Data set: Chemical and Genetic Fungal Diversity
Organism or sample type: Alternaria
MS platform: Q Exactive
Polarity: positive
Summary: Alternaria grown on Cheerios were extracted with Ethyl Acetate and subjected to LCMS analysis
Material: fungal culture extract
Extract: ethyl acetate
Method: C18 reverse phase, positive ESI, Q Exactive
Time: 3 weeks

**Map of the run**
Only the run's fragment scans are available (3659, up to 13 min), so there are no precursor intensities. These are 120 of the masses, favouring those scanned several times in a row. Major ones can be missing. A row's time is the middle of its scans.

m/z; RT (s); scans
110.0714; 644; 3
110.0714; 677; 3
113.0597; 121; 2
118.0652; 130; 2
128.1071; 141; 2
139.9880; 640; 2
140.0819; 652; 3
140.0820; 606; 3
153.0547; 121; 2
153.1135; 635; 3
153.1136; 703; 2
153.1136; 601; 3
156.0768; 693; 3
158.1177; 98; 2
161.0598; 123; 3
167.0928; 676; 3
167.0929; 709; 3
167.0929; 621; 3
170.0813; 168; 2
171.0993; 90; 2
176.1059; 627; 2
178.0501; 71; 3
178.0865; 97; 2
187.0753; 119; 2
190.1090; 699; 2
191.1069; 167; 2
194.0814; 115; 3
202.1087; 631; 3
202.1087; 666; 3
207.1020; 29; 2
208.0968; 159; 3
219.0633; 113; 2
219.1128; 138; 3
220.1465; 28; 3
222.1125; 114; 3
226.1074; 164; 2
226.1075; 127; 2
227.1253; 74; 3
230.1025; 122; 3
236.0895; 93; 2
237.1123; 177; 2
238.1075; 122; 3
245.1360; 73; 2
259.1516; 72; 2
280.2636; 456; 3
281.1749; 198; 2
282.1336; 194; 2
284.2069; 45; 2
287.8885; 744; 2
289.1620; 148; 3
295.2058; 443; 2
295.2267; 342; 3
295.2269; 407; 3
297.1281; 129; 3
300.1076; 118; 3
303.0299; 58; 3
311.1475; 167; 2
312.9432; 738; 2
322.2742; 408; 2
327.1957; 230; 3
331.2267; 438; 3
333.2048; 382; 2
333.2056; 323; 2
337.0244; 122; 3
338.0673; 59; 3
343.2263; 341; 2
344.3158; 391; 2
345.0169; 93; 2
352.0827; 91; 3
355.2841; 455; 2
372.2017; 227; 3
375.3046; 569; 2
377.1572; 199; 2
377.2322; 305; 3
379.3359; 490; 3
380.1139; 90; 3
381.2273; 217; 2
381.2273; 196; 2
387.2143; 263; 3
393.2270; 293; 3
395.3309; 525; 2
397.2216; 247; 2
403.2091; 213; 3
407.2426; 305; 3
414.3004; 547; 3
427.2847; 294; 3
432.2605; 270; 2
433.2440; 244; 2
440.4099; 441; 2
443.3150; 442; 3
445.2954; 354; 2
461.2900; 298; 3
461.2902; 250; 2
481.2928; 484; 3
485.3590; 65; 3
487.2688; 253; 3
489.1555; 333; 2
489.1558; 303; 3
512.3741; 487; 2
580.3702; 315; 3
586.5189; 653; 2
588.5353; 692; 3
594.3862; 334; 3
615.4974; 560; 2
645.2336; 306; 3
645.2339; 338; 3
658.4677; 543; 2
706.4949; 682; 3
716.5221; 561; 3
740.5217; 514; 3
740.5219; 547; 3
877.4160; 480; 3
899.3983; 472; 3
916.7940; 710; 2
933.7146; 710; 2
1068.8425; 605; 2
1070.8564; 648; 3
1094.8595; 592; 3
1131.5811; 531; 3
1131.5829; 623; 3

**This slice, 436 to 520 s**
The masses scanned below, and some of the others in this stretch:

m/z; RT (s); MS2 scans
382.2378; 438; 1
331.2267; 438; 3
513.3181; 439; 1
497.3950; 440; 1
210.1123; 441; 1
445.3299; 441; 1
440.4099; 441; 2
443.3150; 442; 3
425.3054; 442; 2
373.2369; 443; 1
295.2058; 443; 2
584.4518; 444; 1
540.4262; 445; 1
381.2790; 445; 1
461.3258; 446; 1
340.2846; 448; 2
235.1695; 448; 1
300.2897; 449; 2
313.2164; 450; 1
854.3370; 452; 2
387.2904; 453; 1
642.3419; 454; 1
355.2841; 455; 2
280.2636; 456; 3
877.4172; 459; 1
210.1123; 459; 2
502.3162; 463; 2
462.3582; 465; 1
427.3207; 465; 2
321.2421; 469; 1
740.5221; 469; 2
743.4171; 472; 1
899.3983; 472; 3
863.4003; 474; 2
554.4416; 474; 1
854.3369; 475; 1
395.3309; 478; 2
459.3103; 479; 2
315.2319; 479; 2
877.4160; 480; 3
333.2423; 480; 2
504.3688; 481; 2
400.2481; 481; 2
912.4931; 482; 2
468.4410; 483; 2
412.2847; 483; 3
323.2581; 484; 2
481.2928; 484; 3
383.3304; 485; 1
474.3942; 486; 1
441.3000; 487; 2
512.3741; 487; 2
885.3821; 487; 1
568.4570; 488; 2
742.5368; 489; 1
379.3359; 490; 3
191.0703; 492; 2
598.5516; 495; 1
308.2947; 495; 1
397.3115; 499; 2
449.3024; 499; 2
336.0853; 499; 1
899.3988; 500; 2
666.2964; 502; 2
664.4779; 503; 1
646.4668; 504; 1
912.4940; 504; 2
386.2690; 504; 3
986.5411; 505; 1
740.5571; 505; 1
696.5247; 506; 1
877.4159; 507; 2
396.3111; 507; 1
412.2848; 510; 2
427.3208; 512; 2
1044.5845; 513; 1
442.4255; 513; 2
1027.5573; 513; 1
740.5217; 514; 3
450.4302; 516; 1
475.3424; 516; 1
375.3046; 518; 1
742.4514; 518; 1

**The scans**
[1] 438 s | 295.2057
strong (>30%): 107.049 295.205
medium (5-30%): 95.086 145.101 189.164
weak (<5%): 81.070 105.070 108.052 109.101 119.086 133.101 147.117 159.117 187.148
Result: The ion is C21H27O+. Confidence 0.99.
Peaks: 295.205 = precursor; 189.164 = C14H21+; 145.101 = C11H13+; 107.049 = C7H7O+; 95.086 = C7H11+

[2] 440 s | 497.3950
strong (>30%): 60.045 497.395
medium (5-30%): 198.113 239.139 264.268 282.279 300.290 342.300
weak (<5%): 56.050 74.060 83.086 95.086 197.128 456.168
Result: Formula C28H52N2O5 ([M+H]+), rings plus double bonds: 4. No structure assigned.
Peaks: 497.395 = precursor; 342.300 = C20H40NO3+; 300.290 = C18H38NO2+; 282.279 = C18H36NO+; 264.268 = C18H34N+; 239.139 = C12H19N2O3+; 198.113 = C10H16NO3+; 95.086 = C7H11+; 74.060 = C3H8NO+; 60.045 = C2H6NO+

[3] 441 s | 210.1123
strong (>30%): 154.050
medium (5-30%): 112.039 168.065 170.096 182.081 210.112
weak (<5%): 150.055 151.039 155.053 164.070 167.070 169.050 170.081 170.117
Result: The ion is C11H16NO3+. Confidence 1.00.
Peaks: 210.112 = precursor; 182.081 = C9H12NO3+ (C2H4 lost); 168.065 = C8H10NO3+ (C3H6 lost); 154.050 = C7H8NO3+ (C4H8 lost); 151.039 = C8H7O3+ (C3H9N lost); 150.055 = C8H8NO2+ (C3H8O lost); 112.039 = C5H6NO2+ (C6H10O lost)

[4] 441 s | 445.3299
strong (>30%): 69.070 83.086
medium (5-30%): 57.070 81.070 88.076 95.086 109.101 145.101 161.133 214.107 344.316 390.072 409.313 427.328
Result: The ion is C28H45O4+. Confidence 1.00.
Peaks: 161.133 = C12H17+; 145.101 = C11H13+; 109.101 = C8H13+; 95.086 = C7H11+; 83.086 = C6H11+; 81.070 = C6H9+; 69.070 = C5H9+; 57.070 = C4H9+
Ranked candidates for C28H44O4 [M+H]+: CC(C)C(C)C=CC(C)C1CCC2C1(C)CCC1C23OOC2(CC(O)CCC12C)C1OC13, p=8%; CC(C)C(C)C=CC(C)C1CCC2C1(C)CCC1C23OOC2(C=C3O)CC(O)CCC12C, p=3%; not listed, p=89%

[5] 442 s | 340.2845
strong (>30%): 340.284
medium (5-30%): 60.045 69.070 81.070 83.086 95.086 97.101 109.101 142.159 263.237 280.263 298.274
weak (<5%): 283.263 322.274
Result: Likely formula C20H37NO3 ([M+H]+, ion C20H38NO3+). Confidence 0.80.
Peaks: 340.284 = precursor; 322.274 = C20H36NO2+ (H2O lost); 298.274 = C18H36NO2+ (C2H2O lost); 283.263 = C18H35O2+ (C2H3NO lost); 280.263 = C18H34NO+ (C2H4O2 lost); 263.237 = C18H31O+ (C2H7NO2 lost); 142.159 = C9H20N+; 109.101 = C8H13+; 97.101 = C7H13+; 95.086 = C7H11+; 83.086 = C6H11+; 81.070 = C6H9+; 69.070 = C5H9+; 60.045 = C2H6NO+

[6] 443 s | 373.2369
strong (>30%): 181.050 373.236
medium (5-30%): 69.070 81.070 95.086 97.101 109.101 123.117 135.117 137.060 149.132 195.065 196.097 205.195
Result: The ion is C23H33O4+. Confidence 0.93.
Peaks: 373.236 = precursor; 205.195 = C15H25+; 195.065 = C10H11O4+; 181.050 = C9H9O4+; 149.132 = C11H17+; 137.060 = C8H9O2+; 135.117 = C10H15+; 123.117 = C9H15+; 109.101 = C8H13+; 97.101 = C7H13+; 95.086 = C7H11+; 81.070 = C6H9+; 69.070 = C5H9+

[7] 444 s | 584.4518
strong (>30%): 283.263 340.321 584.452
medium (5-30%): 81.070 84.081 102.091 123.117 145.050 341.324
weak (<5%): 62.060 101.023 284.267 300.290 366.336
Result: Likely formula C33H61NO7 ([M+H]+, ion C33H62NO7+). Confidence 0.93.
Peaks: 584.452 = precursor; 366.336 = C23H44NO2+; 340.321 = C21H42NO2+; 283.263 = C18H35O2+; 145.050 = C6H9O4+; 123.117 = C9H15+; 102.091 = C5H12NO+; 84.081 = C5H10N+; 81.070 = C6H9+
Ranked candidates for C33H61NO7 [M+H]+: CCCCCCCCCCCCCCCC(=O)OCCN1C(C)(C)CC(OC(=O)CCC(=O)OCCO)CC1(C)C (in silico), p=19%; not listed, p=81%

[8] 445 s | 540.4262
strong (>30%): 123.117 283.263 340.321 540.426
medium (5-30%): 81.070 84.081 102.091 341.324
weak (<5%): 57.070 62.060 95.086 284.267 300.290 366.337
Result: The ion is C31H58NO6+. Confidence 0.99.
Peaks: 540.426 = precursor; 366.337 = C23H44NO2+; 340.321 = C21H42NO2+; 283.263 = C18H35O2+; 123.117 = C9H15+; 102.091 = C5H12NO+; 84.081 = C5H10N+; 81.070 = C6H9+

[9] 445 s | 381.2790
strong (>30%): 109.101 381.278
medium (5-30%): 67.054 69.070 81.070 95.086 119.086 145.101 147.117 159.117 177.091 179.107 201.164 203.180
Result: Likely formula C26H40O4 ([M+H-2H2O]+, ion C26H37O2+). Confidence 0.81.
Peaks: 381.278 = precursor; 203.180 = C15H23+; 201.164 = C15H21+; 179.107 = C11H15O2+; 177.091 = C11H13O2+; 159.117 = C12H15+; 147.117 = C11H15+; 145.101 = C11H13+; 119.086 = C9H11+; 109.101 = C8H13+; 95.086 = C7H11+; 81.070 = C6H9+; 69.070 = C5H9+; 67.054 = C5H7+
Ranked candidates for C26H40O4 [M+H-2H2O]+: COC1CC2C(C)(CCC23OC(C=C(C)C)CC3C)CC2C3C1=COC3CC2(C)O, p=11%; not listed, p=89%

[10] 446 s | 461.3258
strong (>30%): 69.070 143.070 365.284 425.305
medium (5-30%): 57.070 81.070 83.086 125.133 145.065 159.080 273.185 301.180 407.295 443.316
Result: The ion is C28H45O5+. Confidence 0.99.
Peaks: 443.316 = C28H43O4+ (H2O lost); 425.305 = C28H41O3+ (2 H2O lost); 407.295 = C28H39O2+ (3 H2O lost); 365.284 = C26H37O+; 301.180 = C19H25O3+; 273.185 = C18H25O2+; 159.080 = C11H11O+; 145.065 = C10H9O+; 143.070 = C7H11O3+; 125.133 = C9H17+; 83.086 = C6H11+; 81.070 = C6H9+; 69.070 = C5H9+; 57.070 = C4H9+

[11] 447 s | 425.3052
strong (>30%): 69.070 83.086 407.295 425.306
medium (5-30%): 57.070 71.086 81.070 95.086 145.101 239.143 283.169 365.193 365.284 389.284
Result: The ion is C28H41O3+. Confidence 1.00.
Peaks: 425.306 = precursor; 407.295 = C28H39O2+ (H2O lost); 389.284 = C28H37O+ (2 H2O lost); 365.284 = C26H37O+ (C2H4O2 lost); 283.169 = C19H23O2+; 239.143 = C17H19O+; 145.101 = C11H13+; 95.086 = C7H11+; 83.086 = C6H11+; 81.070 = C6H9+; 71.086 = C5H11+; 69.070 = C5H9+; 57.070 = C4H9+

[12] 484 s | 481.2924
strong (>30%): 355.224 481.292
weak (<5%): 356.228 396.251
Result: Likely formula C28H42O5 ([M+Na]+, ion C28H42NaO5+). Confidence 0.84.
Peaks: 481.292 = precursor; 355.224 = C21H32NaO3+

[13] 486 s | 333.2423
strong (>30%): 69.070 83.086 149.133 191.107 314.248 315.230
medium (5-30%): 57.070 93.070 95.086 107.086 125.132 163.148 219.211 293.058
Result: Likely formula C21H32O3 ([M+H]+, ion C21H33O3+). Confidence 0.84.
Peaks: 219.211 = C16H27+; 191.107 = C12H15O2+; 163.148 = C12H19+; 149.133 = C11H17+; 125.132 = C9H17+; 107.086 = C8H11+; 95.086 = C7H11+; 93.070 = C7H9+; 83.086 = C6H11+; 69.070 = C5H9+; 57.070 = C4H9+
Ranked candidates for C21H32O3 [M+H]+: Demethylincisterol A3, CC(C)C(C)C=CC(C)C1CCC2C3=CC(=O)OC3(O)CCC21C, p=33%; Camphosterol A, CC(C=CC(C)C1CCC2C3=CC(=O)OC3CCC21C)C(C)CO, p=13%; Fusariumin C, CCC(C)C(C)C=CC(C)C1CCC2=C(C(=O)O)C(=O)CCC21C, p=5%; COC12CCC3(C)C(CCC3C(C)C=CCC(C)C)C1=CC(=O)O2, p=4%; not listed, p=45%

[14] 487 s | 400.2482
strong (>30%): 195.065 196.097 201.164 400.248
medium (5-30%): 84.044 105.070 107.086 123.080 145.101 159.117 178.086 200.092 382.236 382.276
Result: Likely formula C24H33NO4 ([M+H]+, ion C24H34NO4+). Confidence 0.85.
Peaks: 400.248 = precursor; 201.164 = C15H21+; 200.092 = C9H14NO4+; 196.097 = C10H14NO3+; 195.065 = C10H11O4+; 178.086 = C10H12NO2+; 159.117 = C12H15+; 145.101 = C11H13+; 123.080 = C8H11O+; 107.086 = C8H11+; 105.070 = C8H9+; 84.044 = C4H6NO+

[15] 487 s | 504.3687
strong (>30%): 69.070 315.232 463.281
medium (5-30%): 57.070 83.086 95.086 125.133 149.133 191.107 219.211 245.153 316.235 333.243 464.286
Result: Likely formula C30H46O5 ([M+NH4]+, ion C30H50NO5+). Confidence 0.89.
Peaks: 333.243 = C21H33O3+; 315.232 = C21H31O2+; 245.153 = C16H21O2+; 219.211 = C16H27+; 191.107 = C12H15O2+; 149.133 = C11H17+; 125.133 = C9H17+; 95.086 = C7H11+; 83.086 = C6H11+; 69.070 = C5H9+; 57.070 = C4H9+

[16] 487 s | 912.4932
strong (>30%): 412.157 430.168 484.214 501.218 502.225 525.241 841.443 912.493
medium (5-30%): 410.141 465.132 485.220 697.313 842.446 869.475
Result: No formula scored well. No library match.

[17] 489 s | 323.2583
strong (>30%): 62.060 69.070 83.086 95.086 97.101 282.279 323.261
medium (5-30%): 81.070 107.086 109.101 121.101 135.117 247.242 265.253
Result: By mass alone: 135.117 C10H15+, 121.101 C9H13+, 109.101 C8H13+, 107.086 C8H11+, 97.101 C7H13+, 95.086 C7H11+, 83.086 C6H11+, 81.070 C6H9+, 69.070 C5H9+, 62.060 C2H8NO+. No formula scored well. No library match.

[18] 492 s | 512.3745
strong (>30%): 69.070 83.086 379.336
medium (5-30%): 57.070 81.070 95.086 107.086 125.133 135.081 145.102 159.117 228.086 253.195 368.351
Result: Best ion formula, uncertain: C32H50NO4+. Confidence 0.60.
Peaks: 379.336 = C28H43+; 253.195 = C19H25+; 159.117 = C12H15+; 145.102 = C11H13+; 135.081 = C9H11O+; 125.133 = C9H17+; 107.086 = C8H11+; 95.086 = C7H11+; 83.086 = C6H11+; 81.070 = C6H9+; 69.070 = C5H9+; 57.070 = C4H9+

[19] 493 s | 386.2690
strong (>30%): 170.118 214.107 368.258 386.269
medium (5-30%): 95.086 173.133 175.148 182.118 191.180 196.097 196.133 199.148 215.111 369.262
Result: Likely formula C24H35NO3 ([M+H]+, ion C24H36NO3+). Confidence 0.92.
Peaks: 386.269 = precursor; 368.258 = C24H34NO2+ (H2O lost); 199.148 = C15H19+; 196.133 = C11H18NO2+; 196.097 = C10H14NO3+; 191.180 = C14H23+; 182.118 = C10H16NO2+; 175.148 = C13H19+; 173.133 = C13H17+; 170.118 = C9H16NO2+; 95.086 = C7H11+

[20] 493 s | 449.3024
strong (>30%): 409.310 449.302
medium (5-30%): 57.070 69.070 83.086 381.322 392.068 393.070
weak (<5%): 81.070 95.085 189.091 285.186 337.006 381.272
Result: Best ion formula, uncertain: C28H42NaO3+. Confidence 0.59.
Peaks: 449.302 = precursor; 409.310 = C28H41O2+ (HNaO lost); 285.186 = C19H25O2+; 189.091 = C12H13O2+; 95.085 = C7H11+; 83.086 = C6H11+; 81.070 = C6H9+; 69.070 = C5H9+; 57.070 = C4H9+

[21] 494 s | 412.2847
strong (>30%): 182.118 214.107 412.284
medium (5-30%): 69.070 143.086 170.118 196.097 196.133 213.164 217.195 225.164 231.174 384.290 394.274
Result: The ion is C26H38NO3+. Confidence 0.99.
Peaks: 412.284 = precursor; 394.274 = C26H36NO2+ (H2O lost); 384.290 = C25H38NO2+ (CO lost); 231.174 = C16H23O+; 225.164 = C17H21+; 217.195 = C16H25+; 213.164 = C16H21+; 196.133 = C11H18NO2+; 196.097 = C10H14NO3+; 182.118 = C10H16NO2+; 170.118 = C9H16NO2+; 143.086 = C11H11+; 69.070 = C5H9+

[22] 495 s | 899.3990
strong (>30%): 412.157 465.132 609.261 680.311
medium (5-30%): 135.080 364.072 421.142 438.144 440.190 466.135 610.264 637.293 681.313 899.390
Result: By mass alone: 135.080 C9H11O+. No formula scored well. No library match.

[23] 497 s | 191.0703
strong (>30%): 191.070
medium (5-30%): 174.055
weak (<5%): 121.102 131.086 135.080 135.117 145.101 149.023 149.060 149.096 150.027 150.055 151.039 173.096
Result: Probably not a sample metabolite as such: calcium adduct ion, CaC5H15N2O3+. Confidence 0.74.

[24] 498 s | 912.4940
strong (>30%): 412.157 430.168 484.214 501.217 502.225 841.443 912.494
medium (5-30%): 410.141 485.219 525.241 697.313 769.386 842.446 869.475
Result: No formula scored well. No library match.

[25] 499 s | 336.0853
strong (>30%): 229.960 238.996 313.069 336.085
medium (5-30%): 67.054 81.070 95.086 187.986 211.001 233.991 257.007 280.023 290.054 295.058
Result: By mass alone: 95.086 C7H11+, 81.070 C6H9+, 67.054 C5H7+. No formula scored well. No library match.

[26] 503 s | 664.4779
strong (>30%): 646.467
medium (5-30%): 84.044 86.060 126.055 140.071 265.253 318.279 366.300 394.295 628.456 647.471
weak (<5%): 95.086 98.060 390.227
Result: Likely formula C38H65NO8 ([M+H]+, ion C38H66NO8+). Confidence 0.82.
Peaks: 646.467 = C38H64NO7+ (H2O lost); 628.456 = C38H62NO6+ (2 H2O lost); 394.295 = C23H40NO4+; 390.227 = C22H32NO5+; 366.300 = C22H40NO3+; 318.279 = C21H36NO+; 265.253 = C18H33O+; 140.071 = C7H10NO2+; 126.055 = C6H8NO2+; 95.086 = C7H11+; 86.060 = C4H8NO+; 84.044 = C4H6NO+

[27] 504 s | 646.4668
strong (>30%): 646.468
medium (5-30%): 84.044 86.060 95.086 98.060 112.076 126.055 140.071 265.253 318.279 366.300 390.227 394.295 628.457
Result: Comes out with scan 26, and the two masses fit one molecule, C38H65NO8, as [M+H]+ there and [M+H-H2O]+ here. So this ion is probably C38H64NO7+.
Peaks: 646.468 = precursor; 628.457 = C38H62NO6+ (H2O lost); 394.295 = C23H40NO4+; 390.227 = C22H32NO5+; 366.300 = C22H40NO3+; 318.279 = C21H36NO+; 265.253 = C18H33O+; 140.071 = C7H10NO2+; 126.055 = C6H8NO2+; 112.076 = C6H10NO+; 98.060 = C5H8NO+; 95.086 = C7H11+; 86.060 = C4H8NO+; 84.044 = C4H6NO+

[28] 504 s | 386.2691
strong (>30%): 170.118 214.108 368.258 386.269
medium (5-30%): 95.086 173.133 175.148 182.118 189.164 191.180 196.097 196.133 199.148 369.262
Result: Likely formula C24H35NO3 ([M+H]+, ion C24H36NO3+). Confidence 0.92.
Peaks: 386.269 = precursor; 368.258 = C24H34NO2+ (H2O lost); 199.148 = C15H19+; 196.133 = C11H18NO2+; 196.097 = C10H14NO3+; 191.180 = C14H23+; 189.164 = C14H21+; 182.118 = C10H16NO2+; 175.148 = C13H19+; 173.133 = C13H17+; 170.118 = C9H16NO2+; 95.086 = C7H11+

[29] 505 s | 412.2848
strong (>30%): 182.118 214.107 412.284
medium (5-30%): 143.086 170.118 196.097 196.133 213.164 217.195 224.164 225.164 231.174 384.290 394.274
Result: The ion is C26H38NO3+. Confidence 0.99. Class: Prenol lipids.
Peaks: 412.284 = precursor; 394.274 = C26H36NO2+ (H2O lost); 384.290 = C25H38NO2+ (CO lost); 231.174 = C16H23O+; 225.164 = C17H21+; 224.164 = C13H22NO2+; 217.195 = C16H25+; 213.164 = C16H21+; 196.133 = C11H18NO2+; 196.097 = C10H14NO3+; 182.118 = C10H16NO2+; 170.118 = C9H16NO2+; 143.086 = C11H11+

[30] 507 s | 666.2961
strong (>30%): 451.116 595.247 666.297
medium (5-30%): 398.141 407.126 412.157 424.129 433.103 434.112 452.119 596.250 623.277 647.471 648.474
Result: No formula scored well. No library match.

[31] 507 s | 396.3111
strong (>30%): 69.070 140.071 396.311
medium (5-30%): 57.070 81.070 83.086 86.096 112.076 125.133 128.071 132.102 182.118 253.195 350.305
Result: The ion is C23H42NO4+. Confidence 0.98.
Peaks: 396.311 = precursor; 350.305 = C22H40NO2+ (CH2O2 lost); 182.118 = C10H16NO2+; 140.071 = C7H10NO2+; 132.102 = C6H14NO2+; 128.071 = C6H10NO2+; 125.133 = C9H17+; 112.076 = C6H10NO+; 86.096 = C5H12N+; 83.086 = C6H11+; 81.070 = C6H9+; 69.070 = C5H9+; 57.070 = C4H9+

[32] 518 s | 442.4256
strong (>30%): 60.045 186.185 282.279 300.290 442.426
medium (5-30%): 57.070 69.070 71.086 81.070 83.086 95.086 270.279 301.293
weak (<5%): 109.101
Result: A weak lead: Cer 27:0;O2, C27H55NO3, [M+H]+. Confidence 0.51.
Peaks: 442.426 = precursor; 300.290 = C18H38NO2+; 282.279 = C18H36NO+; 270.279 = C17H36NO+; 186.185 = C11H24NO+; 109.101 = C8H13+; 95.086 = C7H11+; 83.086 = C6H11+; 81.070 = C6H9+; 71.086 = C5H11+; 69.070 = C5H9+; 60.045 = C2H6NO+; 57.070 = C4H9+

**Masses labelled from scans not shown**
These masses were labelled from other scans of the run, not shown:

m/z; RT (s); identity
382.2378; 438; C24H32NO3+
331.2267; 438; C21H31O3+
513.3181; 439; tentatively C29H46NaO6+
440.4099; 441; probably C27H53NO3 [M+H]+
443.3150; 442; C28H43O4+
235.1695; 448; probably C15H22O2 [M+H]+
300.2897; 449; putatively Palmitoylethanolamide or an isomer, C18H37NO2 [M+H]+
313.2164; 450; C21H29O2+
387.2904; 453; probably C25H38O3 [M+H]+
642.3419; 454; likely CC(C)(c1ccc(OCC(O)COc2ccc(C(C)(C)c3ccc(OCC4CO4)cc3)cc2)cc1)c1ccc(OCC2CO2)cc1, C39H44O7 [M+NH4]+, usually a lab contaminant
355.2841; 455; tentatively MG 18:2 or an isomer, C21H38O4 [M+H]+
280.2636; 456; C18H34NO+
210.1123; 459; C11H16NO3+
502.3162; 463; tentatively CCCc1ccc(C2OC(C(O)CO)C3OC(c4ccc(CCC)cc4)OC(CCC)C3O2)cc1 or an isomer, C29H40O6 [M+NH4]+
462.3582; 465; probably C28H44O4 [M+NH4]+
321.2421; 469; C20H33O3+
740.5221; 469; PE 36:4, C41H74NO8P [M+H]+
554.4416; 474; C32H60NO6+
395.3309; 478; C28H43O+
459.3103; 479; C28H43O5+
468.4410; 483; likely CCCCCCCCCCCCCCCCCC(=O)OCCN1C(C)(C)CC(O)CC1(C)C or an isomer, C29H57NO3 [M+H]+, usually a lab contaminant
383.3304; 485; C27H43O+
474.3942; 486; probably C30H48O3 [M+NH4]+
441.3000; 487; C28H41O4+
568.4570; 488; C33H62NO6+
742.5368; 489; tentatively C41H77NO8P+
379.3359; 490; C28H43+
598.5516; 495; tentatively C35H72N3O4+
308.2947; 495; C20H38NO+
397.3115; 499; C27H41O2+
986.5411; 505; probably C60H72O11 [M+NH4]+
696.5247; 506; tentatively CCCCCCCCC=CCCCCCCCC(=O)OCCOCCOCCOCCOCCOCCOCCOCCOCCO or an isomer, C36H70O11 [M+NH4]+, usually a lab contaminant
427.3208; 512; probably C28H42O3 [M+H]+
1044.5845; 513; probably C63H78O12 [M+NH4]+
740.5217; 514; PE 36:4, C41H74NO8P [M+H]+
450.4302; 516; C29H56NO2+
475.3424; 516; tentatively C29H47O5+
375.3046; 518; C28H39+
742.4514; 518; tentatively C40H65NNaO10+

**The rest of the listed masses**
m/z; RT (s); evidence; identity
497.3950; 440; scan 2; probably C28H52N2O5 [M+H]+
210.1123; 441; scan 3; C11H16NO3+
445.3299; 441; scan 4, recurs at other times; C28H45O4+ (perhaps background, or a peak's tail)
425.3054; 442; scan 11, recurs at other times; C28H41O3+ (perhaps background, or a peak's tail)
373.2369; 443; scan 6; C23H33O4+
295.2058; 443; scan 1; C21H27O+
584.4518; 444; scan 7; probably C33H61NO7 [M+H]+
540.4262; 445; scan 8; C31H58NO6+
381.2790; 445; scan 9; probably C26H40O4 [M+H-2H2O]+
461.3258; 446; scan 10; C28H45O5+
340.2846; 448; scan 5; probably C20H37NO3 [M+H]+
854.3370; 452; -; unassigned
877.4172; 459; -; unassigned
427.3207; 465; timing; probably [M+H-H2O]+ of the molecule that gives 462.3582 (C28H44O4)
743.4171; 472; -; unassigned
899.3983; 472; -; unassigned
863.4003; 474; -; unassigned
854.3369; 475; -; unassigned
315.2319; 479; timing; probably [M+H-H2O]+ of the molecule that gives 333.2423 (C21H32O3)
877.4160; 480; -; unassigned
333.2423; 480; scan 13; probably C21H32O3 [M+H]+
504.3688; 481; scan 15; probably C30H46O5 [M+NH4]+
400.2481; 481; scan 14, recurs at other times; probably C24H33NO4 [M+H]+ (perhaps background, or a peak's tail)
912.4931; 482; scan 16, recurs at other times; unassigned (perhaps background, or a peak's tail)
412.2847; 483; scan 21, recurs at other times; C26H38NO3+ (perhaps background, or a peak's tail)
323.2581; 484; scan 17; unassigned
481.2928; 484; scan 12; probably C28H42O5 [M+Na]+
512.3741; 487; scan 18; tentatively C32H50NO4+
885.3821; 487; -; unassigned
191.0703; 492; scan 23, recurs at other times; probably a calcium adduct ion (perhaps background, or a peak's tail)
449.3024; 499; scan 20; tentatively C28H42NaO3+
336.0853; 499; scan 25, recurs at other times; unassigned (perhaps background, or a peak's tail)
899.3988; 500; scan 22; unassigned
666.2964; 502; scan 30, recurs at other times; unassigned (perhaps background, or a peak's tail)
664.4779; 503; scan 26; probably C38H65NO8 [M+H]+
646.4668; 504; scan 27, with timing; probably [M+H-H2O]+ of the molecule that gives 664.4779 (C38H65NO8)
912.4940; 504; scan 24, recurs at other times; unassigned (perhaps background, or a peak's tail)
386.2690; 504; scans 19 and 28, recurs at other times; probably C24H35NO3 [M+H]+ (perhaps background, or a peak's tail)
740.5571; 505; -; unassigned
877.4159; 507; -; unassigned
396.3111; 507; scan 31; C23H42NO4+
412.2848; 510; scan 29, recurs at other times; C26H38NO3+ (perhaps background, or a peak's tail)
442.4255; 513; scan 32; tentatively Cer 27:0;O2, C27H55NO3 [M+H]+
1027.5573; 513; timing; probably [M+H]+ of the molecule that gives 1044.5845 (C63H78O12)

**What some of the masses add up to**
- At 465 s, 2 masses probably come from one molecule, C28H44O4: 462.3582 [M+NH4]+ and 427.3207 [M+H-H2O]+.
- At 480 s, 2 masses probably come from one molecule, C21H32O3: 333.2423 [M+H]+ and 315.2319 [M+H-H2O]+.
- At 503 s, 2 masses probably come from one molecule, C38H65NO8: 664.4779 [M+H]+ and 646.4668 [M+H-H2O]+.
- At 513 s, 2 masses probably come from one molecule, C63H78O12: 1044.5845 [M+NH4]+ and 1027.5573 [M+H]+.